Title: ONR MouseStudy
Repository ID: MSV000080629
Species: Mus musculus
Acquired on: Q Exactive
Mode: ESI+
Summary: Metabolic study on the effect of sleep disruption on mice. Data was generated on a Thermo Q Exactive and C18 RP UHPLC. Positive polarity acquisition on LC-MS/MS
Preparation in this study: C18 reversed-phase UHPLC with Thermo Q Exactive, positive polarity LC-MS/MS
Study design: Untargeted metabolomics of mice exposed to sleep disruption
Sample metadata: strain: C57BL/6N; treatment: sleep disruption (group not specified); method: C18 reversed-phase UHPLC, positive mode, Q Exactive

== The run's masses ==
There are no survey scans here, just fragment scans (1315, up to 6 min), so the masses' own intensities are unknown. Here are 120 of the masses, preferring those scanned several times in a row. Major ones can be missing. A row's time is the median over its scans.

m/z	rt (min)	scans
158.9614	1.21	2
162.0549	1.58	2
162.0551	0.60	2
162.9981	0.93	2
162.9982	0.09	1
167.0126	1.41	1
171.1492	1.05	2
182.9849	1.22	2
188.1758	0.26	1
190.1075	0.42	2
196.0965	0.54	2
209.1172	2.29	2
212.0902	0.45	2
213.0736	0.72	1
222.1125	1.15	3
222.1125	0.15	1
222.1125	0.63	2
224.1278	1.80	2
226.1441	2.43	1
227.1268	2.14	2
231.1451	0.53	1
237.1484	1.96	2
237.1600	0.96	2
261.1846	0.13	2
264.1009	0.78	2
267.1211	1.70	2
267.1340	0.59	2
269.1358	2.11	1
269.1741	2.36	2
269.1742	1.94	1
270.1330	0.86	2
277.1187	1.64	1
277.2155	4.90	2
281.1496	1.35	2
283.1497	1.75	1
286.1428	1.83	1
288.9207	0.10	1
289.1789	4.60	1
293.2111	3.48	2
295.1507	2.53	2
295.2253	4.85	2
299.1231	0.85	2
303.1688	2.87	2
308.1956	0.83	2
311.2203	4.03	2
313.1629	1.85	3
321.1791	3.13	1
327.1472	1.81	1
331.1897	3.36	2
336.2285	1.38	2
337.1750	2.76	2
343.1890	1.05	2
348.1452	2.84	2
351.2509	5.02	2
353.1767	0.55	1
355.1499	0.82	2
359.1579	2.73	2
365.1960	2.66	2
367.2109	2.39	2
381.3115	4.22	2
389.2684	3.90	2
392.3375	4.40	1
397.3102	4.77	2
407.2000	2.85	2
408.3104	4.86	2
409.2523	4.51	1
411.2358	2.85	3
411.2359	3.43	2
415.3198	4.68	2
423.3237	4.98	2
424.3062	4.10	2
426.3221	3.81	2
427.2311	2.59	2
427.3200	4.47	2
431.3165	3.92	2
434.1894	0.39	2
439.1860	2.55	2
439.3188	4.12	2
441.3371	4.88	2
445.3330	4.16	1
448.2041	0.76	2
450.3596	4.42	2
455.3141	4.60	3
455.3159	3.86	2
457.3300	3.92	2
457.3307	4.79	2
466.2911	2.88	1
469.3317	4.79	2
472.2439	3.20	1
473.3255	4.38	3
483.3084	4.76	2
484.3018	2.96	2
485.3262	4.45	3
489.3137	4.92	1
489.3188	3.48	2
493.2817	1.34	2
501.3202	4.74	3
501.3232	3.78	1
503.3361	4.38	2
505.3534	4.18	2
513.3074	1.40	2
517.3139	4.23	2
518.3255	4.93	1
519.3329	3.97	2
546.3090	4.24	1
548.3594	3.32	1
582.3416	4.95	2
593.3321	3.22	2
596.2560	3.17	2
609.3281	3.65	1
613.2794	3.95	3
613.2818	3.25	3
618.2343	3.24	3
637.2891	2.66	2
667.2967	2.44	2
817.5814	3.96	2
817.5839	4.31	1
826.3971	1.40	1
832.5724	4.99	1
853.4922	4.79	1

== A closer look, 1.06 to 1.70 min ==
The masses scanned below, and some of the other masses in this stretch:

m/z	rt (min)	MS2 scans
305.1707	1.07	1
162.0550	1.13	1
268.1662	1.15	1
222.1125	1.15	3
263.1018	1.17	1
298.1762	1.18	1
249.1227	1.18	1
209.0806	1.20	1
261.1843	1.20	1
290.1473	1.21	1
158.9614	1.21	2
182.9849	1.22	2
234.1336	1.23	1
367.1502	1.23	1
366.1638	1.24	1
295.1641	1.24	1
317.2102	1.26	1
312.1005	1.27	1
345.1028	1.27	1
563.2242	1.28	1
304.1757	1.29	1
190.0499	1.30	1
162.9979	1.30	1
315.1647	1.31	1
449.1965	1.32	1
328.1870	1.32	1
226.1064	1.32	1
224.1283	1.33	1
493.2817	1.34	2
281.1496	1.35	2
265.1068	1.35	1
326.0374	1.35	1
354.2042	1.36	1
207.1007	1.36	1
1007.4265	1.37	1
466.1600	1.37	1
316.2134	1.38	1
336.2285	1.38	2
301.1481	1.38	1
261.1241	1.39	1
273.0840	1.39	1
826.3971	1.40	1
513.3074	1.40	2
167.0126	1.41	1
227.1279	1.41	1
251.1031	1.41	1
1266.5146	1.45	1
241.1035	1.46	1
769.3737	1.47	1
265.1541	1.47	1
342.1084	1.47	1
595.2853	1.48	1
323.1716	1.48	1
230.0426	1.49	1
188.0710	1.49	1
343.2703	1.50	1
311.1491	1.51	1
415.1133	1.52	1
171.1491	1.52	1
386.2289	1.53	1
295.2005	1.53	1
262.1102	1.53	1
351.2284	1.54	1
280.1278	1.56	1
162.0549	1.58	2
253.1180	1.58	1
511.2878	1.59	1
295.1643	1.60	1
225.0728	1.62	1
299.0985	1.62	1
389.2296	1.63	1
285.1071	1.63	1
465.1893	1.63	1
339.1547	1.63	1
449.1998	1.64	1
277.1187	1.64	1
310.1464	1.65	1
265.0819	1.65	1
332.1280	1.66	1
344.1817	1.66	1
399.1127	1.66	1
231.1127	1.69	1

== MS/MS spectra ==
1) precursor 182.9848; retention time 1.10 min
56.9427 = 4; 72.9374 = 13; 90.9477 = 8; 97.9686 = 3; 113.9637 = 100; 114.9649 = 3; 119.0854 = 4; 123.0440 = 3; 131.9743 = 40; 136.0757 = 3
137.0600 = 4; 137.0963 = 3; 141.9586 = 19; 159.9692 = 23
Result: Reads as inorganic or metal-containing ion.

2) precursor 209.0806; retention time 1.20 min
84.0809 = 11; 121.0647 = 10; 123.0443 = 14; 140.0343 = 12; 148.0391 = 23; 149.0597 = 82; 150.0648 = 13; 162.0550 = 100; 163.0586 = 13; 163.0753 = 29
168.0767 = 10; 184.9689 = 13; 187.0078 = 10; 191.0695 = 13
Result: Losses from the precursor: H2O to 191.0695, CH2O2 to 163.0753, C2H4O2 to 149.0597. Fragments with one fitting formula: 140.0343 C6H6NO3+, 123.0443 C7H7O2+. No formula scored well. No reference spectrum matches.

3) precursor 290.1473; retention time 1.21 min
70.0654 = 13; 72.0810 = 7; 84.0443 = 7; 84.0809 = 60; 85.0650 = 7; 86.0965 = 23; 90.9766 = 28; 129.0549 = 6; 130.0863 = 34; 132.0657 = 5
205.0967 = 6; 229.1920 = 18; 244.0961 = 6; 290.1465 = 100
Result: Tentative composition C13H21N3NaO3+. Another ion of the same compound would help confirm this.
Assigned peaks: 70.0654: C4H8N+; 72.0810: C4H10N+; 84.0443: C4H6NO+; 84.0809: C5H10N+; 85.0650: C5H9O+; 86.0965: C5H12N+; 129.0549: C6H9O3+; 130.0863: C6H12NO2+; 132.0657: C5H10NO3+; 205.0967: C11H13N2O2+; 290.1465: C13H21N3NaO3+ precursor

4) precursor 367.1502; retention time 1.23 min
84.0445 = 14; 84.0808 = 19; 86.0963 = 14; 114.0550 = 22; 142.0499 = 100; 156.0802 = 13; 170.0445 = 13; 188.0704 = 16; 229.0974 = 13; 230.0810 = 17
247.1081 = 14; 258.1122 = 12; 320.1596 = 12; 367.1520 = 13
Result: Tentative composition C17H23N2O7+.
Assigned peaks: 84.0445: C4H6NO+; 84.0808: C5H10N+; 86.0963: C5H12N+; 114.0550: C5H8NO2+; 142.0499: C6H8NO3+; 156.0802: C11H10N+; 170.0445: C7H8NO4+; 188.0704: C11H10NO2+; 229.0974: C13H13N2O2+; 230.0810: C13H12NO3+; 247.1081: C13H15N2O3+; 258.1122: C15H16NO3+; 367.1520: C17H23N2O7+ precursor

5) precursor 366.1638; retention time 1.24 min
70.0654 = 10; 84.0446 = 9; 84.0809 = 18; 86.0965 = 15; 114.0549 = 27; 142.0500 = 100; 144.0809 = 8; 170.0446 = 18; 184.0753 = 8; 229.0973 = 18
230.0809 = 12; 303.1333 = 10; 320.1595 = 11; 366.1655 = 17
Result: Tentative composition C15H25N3NaO6+. Another ion of the same compound would help confirm this.
Assigned peaks: 70.0654: C4H8N+; 84.0446: C4H6NO+; 84.0809: C5H10N+; 86.0965: C5H12N+; 114.0549: C5H8NO2+; 142.0500: C6H8NO3+; 144.0809: C10H10N+; 170.0446: C7H8NO4+; 184.0753: C12H10NO+; 229.0973: C13H13N2O2+; 230.0809: C13H12NO3+; 303.1333: C14H20N2NaO4+ (CH5NO2 lost); 320.1595: C14H23N3NaO4+ (CH2O2 lost); 366.1655: C15H25N3NaO6+ precursor

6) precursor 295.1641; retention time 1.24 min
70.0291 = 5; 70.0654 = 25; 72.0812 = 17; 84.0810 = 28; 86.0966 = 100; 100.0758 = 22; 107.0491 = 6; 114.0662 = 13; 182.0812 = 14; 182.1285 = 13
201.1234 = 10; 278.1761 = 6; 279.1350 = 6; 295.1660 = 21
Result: [M+H]+ of C15H22N2O4; probably H-Leu-Tyr-OH, CC(C)CC(N)C(=O)NC(Cc1ccc(O)cc1)C(=O)O or a near isomer. Class: Carboxylic acids and derivatives.
Assigned peaks: 70.0291: C3H4NO+; 70.0654: C4H8N+; 72.0812: C4H10N+; 84.0810: C5H10N+; 86.0966: C5H12N+; 100.0758: C5H10NO+; 107.0491: C7H7O+; 182.0812: C9H12NO3+; 201.1234: C9H17N2O3+ (C6H6O lost); 279.1350: C14H19N2O4+ (CH4 lost); 295.1660: C15H23N2O4+ precursor
Possible structures for C15H22N2O4 [M+H]+ (probability): H-Leu-Tyr-OH, CC(C)CC(N)C(=O)NC(Cc1ccc(O)cc1)C(=O)O, p=30%; Ile-Tyr, CCC(C)C(N)C(=O)NC(Cc1ccc(O)cc1)C(=O)O, p=9%; not listed, p=61%

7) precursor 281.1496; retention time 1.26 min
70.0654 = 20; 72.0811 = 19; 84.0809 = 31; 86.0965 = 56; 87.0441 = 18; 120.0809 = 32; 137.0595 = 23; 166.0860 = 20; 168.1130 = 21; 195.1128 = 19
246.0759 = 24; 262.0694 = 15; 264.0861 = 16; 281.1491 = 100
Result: Tentative composition C14H21N2O4+.
Assigned peaks: 70.0654: C4H8N+; 72.0811: C4H10N+; 84.0809: C5H10N+; 86.0965: C5H12N+; 87.0441: C4H7O2+; 120.0809: C8H10N+; 137.0595: C8H9O2+; 166.0860: C9H12NO2+; 195.1128: C10H15N2O2+ (C4H6O2 lost); 281.1491: C14H21N2O4+ precursor

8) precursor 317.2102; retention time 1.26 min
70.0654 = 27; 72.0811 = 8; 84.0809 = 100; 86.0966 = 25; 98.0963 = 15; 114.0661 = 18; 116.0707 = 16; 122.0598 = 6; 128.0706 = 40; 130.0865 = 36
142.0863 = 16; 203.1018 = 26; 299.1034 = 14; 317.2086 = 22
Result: Fragments with one fitting formula: 116.0707 C5H10NO2+, 98.0963 C6H12N+, 86.0966 C5H12N+, 84.0809 C5H10N+, 72.0811 C4H10N+, 70.0654 C4H8N+. No formula scored well. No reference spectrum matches.

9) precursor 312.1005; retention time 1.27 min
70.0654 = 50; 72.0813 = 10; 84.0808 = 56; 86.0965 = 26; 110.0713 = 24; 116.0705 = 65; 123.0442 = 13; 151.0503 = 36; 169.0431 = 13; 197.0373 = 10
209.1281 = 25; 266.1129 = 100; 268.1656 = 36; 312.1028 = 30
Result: Tentative composition C13H18N3O4S+.
Assigned peaks: 70.0654: C4H8N+; 72.0813: C4H10N+; 84.0808: C5H10N+; 86.0965: C5H12N+; 110.0713: C5H8N3+; 116.0705: C5H10NO2+; 123.0442: C7H7O2+; 151.0503: C7H7N2O2+; 169.0431: C7H9N2OS+; 197.0373: C8H9N2O2S+; 209.1281: C11H17N2O2+; 266.1129: C12H16N3O4+ (CH2S lost); 312.1028: C13H18N3O4S+ precursor

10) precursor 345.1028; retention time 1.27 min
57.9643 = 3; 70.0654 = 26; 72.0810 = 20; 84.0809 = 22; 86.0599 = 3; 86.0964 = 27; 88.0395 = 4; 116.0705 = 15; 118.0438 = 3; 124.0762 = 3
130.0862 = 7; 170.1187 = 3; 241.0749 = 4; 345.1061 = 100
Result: Fragments with one fitting formula: 124.0762 C7H10NO+, 116.0705 C5H10NO2+, 88.0395 C3H6NO2+, 86.0964 C5H12N+, 86.0599 C4H8NO+, 84.0809 C5H10N+, 72.0810 C4H10N+, 70.0654 C4H8N+. No formula scored well. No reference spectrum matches.

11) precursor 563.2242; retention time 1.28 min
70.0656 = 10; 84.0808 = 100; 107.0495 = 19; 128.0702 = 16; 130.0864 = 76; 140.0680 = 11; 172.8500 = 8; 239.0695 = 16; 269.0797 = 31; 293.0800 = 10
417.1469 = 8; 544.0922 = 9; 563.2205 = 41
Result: Tentative composition C27H35N2O11+.
Assigned peaks: 70.0656: C4H8N+; 84.0808: C5H10N+; 107.0495: C7H7O+; 128.0702: C6H10NO2+; 130.0864: C6H12NO2+; 239.0695: C15H11O3+; 269.0797: C16H13O4+; 293.0800: C18H13O4+; 417.1469: C24H21N2O5+; 563.2205: C27H35N2O11+ precursor

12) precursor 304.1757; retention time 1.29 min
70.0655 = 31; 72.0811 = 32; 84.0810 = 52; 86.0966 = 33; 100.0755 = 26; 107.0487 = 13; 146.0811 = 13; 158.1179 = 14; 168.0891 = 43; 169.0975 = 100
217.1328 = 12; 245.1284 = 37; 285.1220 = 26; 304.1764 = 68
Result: Tentatively N=C(N)NCCCC1NC(=O)C(Cc2ccccc2)NC1=O or a related isomer (C15H21N5O2, [M+H]+). This scan alone may not settle the call.
Assigned peaks: 70.0655: C4H8N+; 72.0811: C4H10N+; 84.0810: C5H10N+; 86.0966: C5H12N+; 100.0755: C5H10NO+; 107.0487: C7H7O+; 158.1179: C8H16NO2+; 168.0891: C8H12N2O2+•; 169.0975: C8H13N2O2+; 217.1328: C13H17N2O+ (C2H5N3O lost); 245.1284: C14H17N2O2+ (CH5N3 lost); 304.1764: C15H22N5O2+ precursor

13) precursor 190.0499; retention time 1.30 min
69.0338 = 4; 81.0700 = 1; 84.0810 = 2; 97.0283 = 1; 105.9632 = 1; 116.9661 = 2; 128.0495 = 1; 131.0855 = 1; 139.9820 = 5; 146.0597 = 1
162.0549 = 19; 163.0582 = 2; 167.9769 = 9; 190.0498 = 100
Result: Tentatively Kynurenic acid, O=C(O)c1cc(=O)c2ccccc2[nH]1 (C10H7NO3, [M+H]+). Class: Quinolines and derivatives.
Assigned peaks: 69.0338: C4H5O+; 97.0283: C5H5O2+ (C5H3NO lost); 128.0495: C9H6N+ (CH2O3 lost); 146.0597: C9H8NO+ (CO2 lost); 162.0549: C9H8NO2+ (CO lost); 190.0498: C10H8NO3+ precursor
Possible structures for C10H7NO3 [M+H]+ (probability): Kynurenic acid, O=C(O)c1cc(=O)c2ccccc2[nH]1, p=59%; not listed, p=41%

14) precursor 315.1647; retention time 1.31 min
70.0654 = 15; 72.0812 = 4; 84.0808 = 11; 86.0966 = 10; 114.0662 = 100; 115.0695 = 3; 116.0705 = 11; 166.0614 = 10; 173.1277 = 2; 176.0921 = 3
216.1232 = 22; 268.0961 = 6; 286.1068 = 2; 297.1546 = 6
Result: Fragments with one fitting formula: 116.0705 C5H10NO2+, 86.0966 C5H12N+, 84.0808 C5H10N+, 70.0654 C4H8N+. Candidate ion formulas, none certain: C13H23N4O5+ 0.49. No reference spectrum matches.

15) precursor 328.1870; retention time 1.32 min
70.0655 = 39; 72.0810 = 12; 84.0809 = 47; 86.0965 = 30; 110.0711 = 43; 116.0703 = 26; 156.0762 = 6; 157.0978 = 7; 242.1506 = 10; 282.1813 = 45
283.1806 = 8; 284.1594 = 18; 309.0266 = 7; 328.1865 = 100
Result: Likely formula C15H25N3O5 ([M+H]+, ion C15H26N3O5+). Class: Carboxylic acids and derivatives.
Assigned peaks: 70.0655: C4H8N+; 72.0810: C4H10N+; 84.0809: C5H10N+; 86.0965: C5H12N+; 110.0711: C5H8N3+; 116.0703: C5H10NO2+; 156.0762: C6H10N3O2+; 157.0978: C7H13N2O2+; 242.1506: C11H20N3O3+ (C4H6O2 lost); 282.1813: C14H24N3O3+ (CH2O2 lost); 284.1594: C13H22N3O4+ (C2H4O lost); 328.1865: C15H26N3O5+ precursor
Possible structures for C15H25N3O5 [M+H]+ (probability): O=C(CCCCCCC(O)CO)NC(Cc1cnc[nH]1)C(=O)O (in silico), p=11%; not listed, p=89%

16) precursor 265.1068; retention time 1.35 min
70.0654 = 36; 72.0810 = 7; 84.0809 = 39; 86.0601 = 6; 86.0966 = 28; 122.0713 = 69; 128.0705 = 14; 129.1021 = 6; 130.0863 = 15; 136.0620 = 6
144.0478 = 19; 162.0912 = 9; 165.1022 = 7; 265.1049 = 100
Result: Fragments with one fitting formula: 86.0966 C5H12N+, 86.0601 C4H8NO+, 84.0809 C5H10N+, 72.0810 C4H10N+, 70.0654 C4H8N+. No formula scored well. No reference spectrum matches.

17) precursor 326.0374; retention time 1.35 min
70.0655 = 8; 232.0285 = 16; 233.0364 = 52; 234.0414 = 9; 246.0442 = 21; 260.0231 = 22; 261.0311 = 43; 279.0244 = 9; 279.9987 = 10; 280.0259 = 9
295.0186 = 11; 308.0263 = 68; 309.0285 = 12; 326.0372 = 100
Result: Likely Urothion, CSc1c(C(O)CO)sc2nc3nc(N)[nH]c(=O)c3nc12 (C11H11N5O3S2, [M+H]+). Class: Pteridines and derivatives.
Assigned peaks: 70.0655: C4H8N+; 232.0285: C9H6N5OS+ (C2H6O2S lost); 233.0364: C9H7N5OS+•; 246.0442: C10H8N5OS+ (CH4O2S lost); 260.0231: C10H6N5O2S+; 261.0311: C10H7N5O2S+•; 279.0244: C10H9N5OS2+•; 295.0186: C10H9N5O2S2+•; 308.0263: C11H10N5O2S2+ (H2O lost); 326.0372: C11H12N5O3S2+ precursor
Possible structures for C11H11N5O3S2 [M+H]+ (probability): Urothion, CSc1c(C(O)CO)sc2nc3nc(N)[nH]c(=O)c3nc12, p=77%; not listed, p=23%

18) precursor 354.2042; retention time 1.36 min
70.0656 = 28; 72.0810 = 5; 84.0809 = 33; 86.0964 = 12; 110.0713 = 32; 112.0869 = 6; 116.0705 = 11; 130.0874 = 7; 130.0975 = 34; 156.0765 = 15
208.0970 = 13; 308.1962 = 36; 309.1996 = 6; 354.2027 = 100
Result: Likely formula C17H27N3O5 ([M+H]+, ion C17H28N3O5+).
Assigned peaks: 70.0656: C4H8N+; 72.0810: C4H10N+; 84.0809: C5H10N+; 86.0964: C5H12N+; 110.0713: C5H8N3+; 112.0869: C5H10N3+; 116.0705: C5H10NO2+; 130.0975: C5H12N3O+; 156.0765: C6H10N3O2+; 208.0970: C11H14NO3+; 308.1962: C16H26N3O3+ (CH2O2 lost); 354.2027: C17H28N3O5+ precursor

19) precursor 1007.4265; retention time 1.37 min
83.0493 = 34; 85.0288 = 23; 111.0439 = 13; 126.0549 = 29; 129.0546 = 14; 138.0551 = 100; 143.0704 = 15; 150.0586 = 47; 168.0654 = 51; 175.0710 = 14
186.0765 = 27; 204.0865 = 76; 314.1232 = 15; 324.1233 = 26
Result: Fragments with one fitting formula: 85.0288 C4H5O2+. No formula scored well. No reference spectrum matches.

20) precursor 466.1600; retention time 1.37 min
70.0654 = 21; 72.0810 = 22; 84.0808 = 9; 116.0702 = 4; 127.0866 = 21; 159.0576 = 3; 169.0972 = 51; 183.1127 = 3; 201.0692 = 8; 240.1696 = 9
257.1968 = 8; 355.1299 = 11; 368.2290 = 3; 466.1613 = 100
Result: Fragments with one fitting formula: 116.0702 C5H10NO2+, 84.0808 C5H10N+, 72.0810 C4H10N+, 70.0654 C4H8N+. No formula scored well. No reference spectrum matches.

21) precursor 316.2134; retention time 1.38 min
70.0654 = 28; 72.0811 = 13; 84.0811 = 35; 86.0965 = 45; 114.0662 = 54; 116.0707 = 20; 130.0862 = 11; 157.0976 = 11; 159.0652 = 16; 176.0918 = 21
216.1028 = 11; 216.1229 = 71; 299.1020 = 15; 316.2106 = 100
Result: Tentative composition C16H30NO5+. This scan alone may not settle the call.
Assigned peaks: 70.0654: C4H8N+; 72.0811: C4H10N+; 84.0811: C5H10N+; 86.0965: C5H12N+; 116.0707: C5H10NO2+; 130.0862: C6H12NO2+; 159.0652: C7H11O4+; 176.0918: C7H14NO4+; 216.1229: C10H18NO4+; 316.2106: C16H30NO5+ precursor
Possible structures for C16H29NO5 [M+H]+ (probability): COC(=O)CCC(=O)OCCN1C(C)(C)CC(O)CC1(C)C, p=24%; C=C(CC(=O)OC)OOCCN1C(C)(C)CC(O)CC1(C)C, p=17%; COC(=O)CCC(=O)OCCN1C(C)(C)CCC(O)C1(C)C, p=5%; not listed, p=54%

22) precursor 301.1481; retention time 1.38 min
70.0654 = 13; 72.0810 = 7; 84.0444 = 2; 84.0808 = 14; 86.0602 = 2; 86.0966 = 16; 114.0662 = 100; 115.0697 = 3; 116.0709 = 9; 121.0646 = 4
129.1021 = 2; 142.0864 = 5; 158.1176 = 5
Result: Likely formula C12H20N4O5 ([M+H]+, ion C12H21N4O5+).
Assigned peaks: 70.0654: C4H8N+; 72.0810: C4H10N+; 84.0808: C5H10N+; 86.0966: C5H12N+; 114.0662: C4H8N3O+; 121.0646: C8H9O+; 142.0864: C7H12NO2+; 158.1176: C8H16NO2+

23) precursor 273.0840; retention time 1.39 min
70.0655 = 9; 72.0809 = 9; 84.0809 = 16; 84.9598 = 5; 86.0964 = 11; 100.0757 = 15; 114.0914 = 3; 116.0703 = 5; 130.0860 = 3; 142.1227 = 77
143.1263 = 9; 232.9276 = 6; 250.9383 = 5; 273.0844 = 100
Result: Ion formula C12H14N2NaO4+; adduct and structure open. Another ion of the same compound would help confirm this.

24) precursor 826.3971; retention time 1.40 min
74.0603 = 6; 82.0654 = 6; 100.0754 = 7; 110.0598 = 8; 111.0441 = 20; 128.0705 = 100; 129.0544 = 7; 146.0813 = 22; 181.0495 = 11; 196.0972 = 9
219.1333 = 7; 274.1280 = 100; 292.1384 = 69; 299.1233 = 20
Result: Fragments with one fitting formula: 146.0813 C6H12NO3+, 82.0654 C5H8N+, 74.0603 C3H8NO+. No formula scored well. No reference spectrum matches.

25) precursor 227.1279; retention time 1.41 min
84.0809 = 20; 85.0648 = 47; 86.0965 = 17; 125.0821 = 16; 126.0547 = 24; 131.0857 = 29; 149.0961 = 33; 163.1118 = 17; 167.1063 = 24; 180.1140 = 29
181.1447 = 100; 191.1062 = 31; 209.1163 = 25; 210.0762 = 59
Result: Losses from the precursor: 2 H2O to 191.1062, C2H4O2 to 167.1063, CH2O2 + H2O to 163.1118. Fragments with one fitting formula: 86.0965 C5H12N+, 84.0809 C5H10N+. No formula scored well. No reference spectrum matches.

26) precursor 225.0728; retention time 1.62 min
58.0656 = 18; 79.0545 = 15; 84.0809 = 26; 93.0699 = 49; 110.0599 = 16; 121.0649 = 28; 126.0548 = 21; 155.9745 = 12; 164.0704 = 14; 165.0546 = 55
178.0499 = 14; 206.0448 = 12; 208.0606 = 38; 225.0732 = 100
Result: Fragments with one fitting formula: 93.0699 C7H9+, 79.0545 C6H7+. No formula scored well. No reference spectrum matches.

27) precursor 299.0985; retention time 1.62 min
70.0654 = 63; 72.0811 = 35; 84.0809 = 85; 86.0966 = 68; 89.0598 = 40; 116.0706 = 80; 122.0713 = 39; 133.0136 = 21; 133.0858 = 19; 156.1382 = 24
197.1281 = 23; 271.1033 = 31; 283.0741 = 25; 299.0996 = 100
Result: Tentative composition C14H16N2NaO4+. Another ion of the same compound would help confirm this.
Assigned peaks: 70.0654: C4H8N+; 72.0811: C4H10N+; 84.0809: C5H10N+; 86.0966: C5H12N+; 116.0706: C5H10NO2+; 133.0136: C5H4NNaO2+•; 299.0996: C14H16N2NaO4+ precursor

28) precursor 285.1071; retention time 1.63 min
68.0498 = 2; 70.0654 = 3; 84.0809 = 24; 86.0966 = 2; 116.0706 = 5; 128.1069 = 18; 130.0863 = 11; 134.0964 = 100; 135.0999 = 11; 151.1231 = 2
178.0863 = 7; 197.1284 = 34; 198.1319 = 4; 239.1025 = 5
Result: Candidate ion formulas, none certain: C12H17N2O6+ 0.80. The first would be C12H16N2O6 as [M+H]+. If C12H17N2O6+: assigned product ions: 239.1025 C11H15N2O4+, 197.1284 C10H17N2O2+, 178.0863 C10H12NO2+, 134.0964 C9H12N+, 130.0863 C6H12NO2+, 128.1069 C7H14NO+, 116.0706 C5H10NO2+, 84.0809 C5H10N+. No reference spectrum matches.

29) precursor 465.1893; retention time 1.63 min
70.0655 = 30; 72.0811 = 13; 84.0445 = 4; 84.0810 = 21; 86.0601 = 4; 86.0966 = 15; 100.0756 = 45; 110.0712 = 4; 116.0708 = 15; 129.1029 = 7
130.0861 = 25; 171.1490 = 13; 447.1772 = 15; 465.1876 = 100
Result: Losses from the precursor: H2O to 447.1772. Candidate ion formulas, none certain: C21H30N4O6P+ 0.52; C22H30ClN4O5+ 0.08. The first would be C21H29N4O6P as [M+H]+. If C21H30N4O6P+: fragment formulas: 447.1772 C21H28N4O5P+, 171.1490 C9H19N2O+, 130.0861 C6H12NO2+, 129.1029 C6H13N2O+, 116.0708 C5H10NO2+, 110.0712 C5H8N3+, 100.0756 C5H10NO+, 86.0966 C5H12N+, 86.0601 C4H8NO+, 84.0810 C5H10N+, 84.0445 C4H6NO+, 72.0811 C4H10N+, 70.0655 C4H8N+. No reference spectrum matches.

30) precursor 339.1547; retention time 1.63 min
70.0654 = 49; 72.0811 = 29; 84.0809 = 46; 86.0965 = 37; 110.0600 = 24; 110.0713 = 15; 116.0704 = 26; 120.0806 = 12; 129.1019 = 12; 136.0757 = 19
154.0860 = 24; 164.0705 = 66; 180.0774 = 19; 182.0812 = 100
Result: Losses from the precursor: C8H13NO5 to 136.0757. Fragments with one fitting formula: 120.0806 C8H10N+, 116.0704 C5H10NO2+, 86.0965 C5H12N+, 84.0809 C5H10N+, 72.0811 C4H10N+, 70.0654 C4H8N+. Candidate ion formulas, none certain: C16H23N2O6+ 0.35. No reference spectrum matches.

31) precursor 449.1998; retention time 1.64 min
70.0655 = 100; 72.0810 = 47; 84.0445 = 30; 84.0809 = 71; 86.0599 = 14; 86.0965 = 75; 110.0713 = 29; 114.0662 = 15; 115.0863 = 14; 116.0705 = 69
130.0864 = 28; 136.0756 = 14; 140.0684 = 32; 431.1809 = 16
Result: Fragments with one fitting formula: 116.0705 C5H10NO2+, 115.0863 C5H11N2O+, 86.0965 C5H12N+, 86.0599 C4H8NO+, 84.0809 C5H10N+, 84.0445 C4H6NO+, 72.0810 C4H10N+, 70.0655 C4H8N+. No formula scored well. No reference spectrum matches.

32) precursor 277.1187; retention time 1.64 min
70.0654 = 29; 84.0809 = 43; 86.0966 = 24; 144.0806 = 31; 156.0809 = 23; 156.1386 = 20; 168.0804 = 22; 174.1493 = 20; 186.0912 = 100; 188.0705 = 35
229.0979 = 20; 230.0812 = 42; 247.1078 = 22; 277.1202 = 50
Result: Likely formula C14H16N2O4 ([M+H]+, ion C14H17N2O4+).
Assigned peaks: 70.0654: C4H8N+; 84.0809: C5H10N+; 86.0966: C5H12N+; 144.0806: C10H10N+; 156.0809: C11H10N+; 168.0804: C12H10N+; 186.0912: C12H12NO+ (C2H5NO3 lost); 188.0705: C11H10NO2+ (C3H7NO2 lost); 229.0979: C13H13N2O2+ (CH4O2 lost); 230.0812: C13H12NO3+ (CH5NO lost); 247.1078: C13H15N2O3+ (CH2O lost); 277.1202: C14H17N2O4+ precursor

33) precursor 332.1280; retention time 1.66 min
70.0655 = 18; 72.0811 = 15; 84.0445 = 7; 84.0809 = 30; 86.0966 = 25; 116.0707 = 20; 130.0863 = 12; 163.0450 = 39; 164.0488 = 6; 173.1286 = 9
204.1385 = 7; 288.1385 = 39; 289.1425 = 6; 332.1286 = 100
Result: Losses from the precursor: CO2 to 288.1385. Fragments with one fitting formula: 116.0707 C5H10NO2+, 86.0966 C5H12N+, 84.0809 C5H10N+, 84.0445 C4H6NO+, 72.0811 C4H10N+, 70.0655 C4H8N+. No formula scored well. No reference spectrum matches.

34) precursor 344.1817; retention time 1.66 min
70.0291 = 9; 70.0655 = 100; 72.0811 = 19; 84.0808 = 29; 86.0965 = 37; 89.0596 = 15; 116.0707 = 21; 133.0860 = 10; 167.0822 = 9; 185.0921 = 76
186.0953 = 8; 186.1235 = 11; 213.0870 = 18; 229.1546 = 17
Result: Tentatively Asp-Pro-Ile, CCC(C)C(NC(=O)C1CCCN1C(=O)C(N)CC(=O)O)C(=O)O or a related isomer (C15H25N3O6, [M+H]+).
Assigned peaks: 70.0291: C3H4NO+; 70.0655: C4H8N+; 72.0811: C4H10N+; 84.0808: C5H10N+; 86.0965: C5H12N+; 89.0596: C4H9O2+; 116.0707: C5H10NO2+; 167.0822: C8H11N2O2+; 185.0921: C8H13N2O3+; 186.1235: C8H16N3O2+; 213.0870: C9H13N2O4+; 229.1546: C11H21N2O3+
Possible structures for C15H25N3O6 [M+H]+ (probability): Asp-Pro-Ile, CCC(C)C(NC(=O)C1CCCN1C(=O)C(N)CC(=O)O)C(=O)O, p=25%; Asp-Pro-Leu, CC(C)CC(NC(=O)C1CCCN1C(=O)C(N)CC(=O)O)C(=O)O, p=5%; Asp-Ile-Pro, CCC(C)C(NC(=O)C(N)CC(=O)O)C(=O)N1CCCC1C(=O)O, p=4%; Pro-Asp-Ile, CCC(C)C(NC(=O)C(CC(=O)O)NC(=O)C1CCCN1)C(=O)O, p=3%; not listed, p=63%

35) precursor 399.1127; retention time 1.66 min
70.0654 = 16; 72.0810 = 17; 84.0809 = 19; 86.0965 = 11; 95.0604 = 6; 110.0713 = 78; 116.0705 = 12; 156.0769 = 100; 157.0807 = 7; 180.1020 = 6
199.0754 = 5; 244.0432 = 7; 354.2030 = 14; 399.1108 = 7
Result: Fragments with one fitting formula: 116.0705 C5H10NO2+, 95.0604 C5H7N2+, 86.0965 C5H12N+, 84.0809 C5H10N+, 72.0810 C4H10N+, 70.0654 C4H8N+. No formula scored well. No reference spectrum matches.

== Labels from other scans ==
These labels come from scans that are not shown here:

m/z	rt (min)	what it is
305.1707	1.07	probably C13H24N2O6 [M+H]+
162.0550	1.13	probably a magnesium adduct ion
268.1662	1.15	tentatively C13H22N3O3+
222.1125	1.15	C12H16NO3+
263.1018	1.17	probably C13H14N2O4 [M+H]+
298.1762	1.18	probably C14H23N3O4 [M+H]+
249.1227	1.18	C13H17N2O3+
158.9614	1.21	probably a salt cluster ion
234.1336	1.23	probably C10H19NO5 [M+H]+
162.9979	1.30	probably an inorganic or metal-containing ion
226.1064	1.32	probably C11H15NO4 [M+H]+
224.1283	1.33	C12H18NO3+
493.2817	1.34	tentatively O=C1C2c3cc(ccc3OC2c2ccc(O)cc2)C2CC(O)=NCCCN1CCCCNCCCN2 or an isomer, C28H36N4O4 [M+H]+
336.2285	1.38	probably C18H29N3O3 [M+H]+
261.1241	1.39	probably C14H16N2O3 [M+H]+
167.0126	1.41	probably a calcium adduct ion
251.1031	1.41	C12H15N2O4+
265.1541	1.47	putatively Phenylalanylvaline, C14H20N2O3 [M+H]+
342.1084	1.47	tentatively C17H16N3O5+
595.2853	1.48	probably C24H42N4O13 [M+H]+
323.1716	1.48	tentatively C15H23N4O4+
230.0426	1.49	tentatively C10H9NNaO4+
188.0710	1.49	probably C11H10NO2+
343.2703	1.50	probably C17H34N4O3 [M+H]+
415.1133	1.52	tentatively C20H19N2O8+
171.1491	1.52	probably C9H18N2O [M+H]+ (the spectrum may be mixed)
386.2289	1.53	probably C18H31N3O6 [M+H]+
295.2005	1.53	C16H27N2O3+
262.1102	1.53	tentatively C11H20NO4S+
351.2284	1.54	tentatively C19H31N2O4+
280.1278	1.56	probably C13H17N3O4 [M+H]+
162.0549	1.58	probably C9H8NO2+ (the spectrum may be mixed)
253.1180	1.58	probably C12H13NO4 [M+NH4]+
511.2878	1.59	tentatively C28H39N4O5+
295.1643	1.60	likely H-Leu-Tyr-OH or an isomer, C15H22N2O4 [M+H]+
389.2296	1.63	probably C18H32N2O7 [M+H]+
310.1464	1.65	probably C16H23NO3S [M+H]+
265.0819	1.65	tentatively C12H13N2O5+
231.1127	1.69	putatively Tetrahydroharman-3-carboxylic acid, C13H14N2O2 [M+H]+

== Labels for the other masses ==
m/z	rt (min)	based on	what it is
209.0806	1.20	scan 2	not assigned
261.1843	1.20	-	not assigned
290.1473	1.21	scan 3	tentatively C13H21N3NaO3+
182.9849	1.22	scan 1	probably an inorganic or metal-containing ion
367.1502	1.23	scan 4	tentatively C17H23N2O7+
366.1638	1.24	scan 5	tentatively C15H25N3NaO6+
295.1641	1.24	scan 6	likely H-Leu-Tyr-OH or an isomer, C15H22N2O4 [M+H]+
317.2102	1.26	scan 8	not assigned
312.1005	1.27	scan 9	tentatively C13H18N3O4S+
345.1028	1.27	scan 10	not assigned
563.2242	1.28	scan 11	tentatively C27H35N2O11+
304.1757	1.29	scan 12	tentatively N=C(N)NCCCC1NC(=O)C(Cc2ccccc2)NC1=O or an isomer, C15H21N5O2 [M+H]+
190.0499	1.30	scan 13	tentatively Kynurenic acid, C10H7NO3 [M+H]+
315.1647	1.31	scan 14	not assigned
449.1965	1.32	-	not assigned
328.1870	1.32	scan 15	probably C15H25N3O5 [M+H]+
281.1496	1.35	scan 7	tentatively C14H21N2O4+
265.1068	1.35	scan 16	not assigned
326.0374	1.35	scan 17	likely Urothion, C11H11N5O3S2 [M+H]+
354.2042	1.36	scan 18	probably C17H27N3O5 [M+H]+
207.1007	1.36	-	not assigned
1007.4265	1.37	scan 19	not assigned
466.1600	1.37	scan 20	not assigned
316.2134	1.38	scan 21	tentatively C16H30NO5+
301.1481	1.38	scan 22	probably C12H20N4O5 [M+H]+
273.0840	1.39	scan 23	probably C12H14N2NaO4+
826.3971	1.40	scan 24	not assigned
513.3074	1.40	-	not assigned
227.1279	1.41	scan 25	not assigned
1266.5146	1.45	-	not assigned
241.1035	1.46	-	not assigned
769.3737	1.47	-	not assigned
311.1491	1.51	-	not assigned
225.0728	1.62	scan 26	not assigned
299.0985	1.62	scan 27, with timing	probably [M+Na]+ of the molecule that gives 277.1187 (C14H16N2O4)
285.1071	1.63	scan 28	not assigned
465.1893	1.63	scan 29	not assigned
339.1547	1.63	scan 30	not assigned
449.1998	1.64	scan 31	not assigned
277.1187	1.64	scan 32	probably C14H16N2O4 [M+H]+
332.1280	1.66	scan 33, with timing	probably [M+Na]+ of the molecule that gives 310.1464 (C16H23NO3S)
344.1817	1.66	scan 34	tentatively Asp-Pro-Ile or an isomer, C15H25N3O6 [M+H]+
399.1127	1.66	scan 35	not assigned

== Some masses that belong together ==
- At 1.64 min, 2 masses probably come from one molecule, C14H16N2O4: 277.1187 [M+H]+ and 299.0985 [M+Na]+.
- At 1.65 min, 2 masses probably come from one molecule, C16H23NO3S: 310.1464 [M+H]+ and 332.1280 [M+Na]+.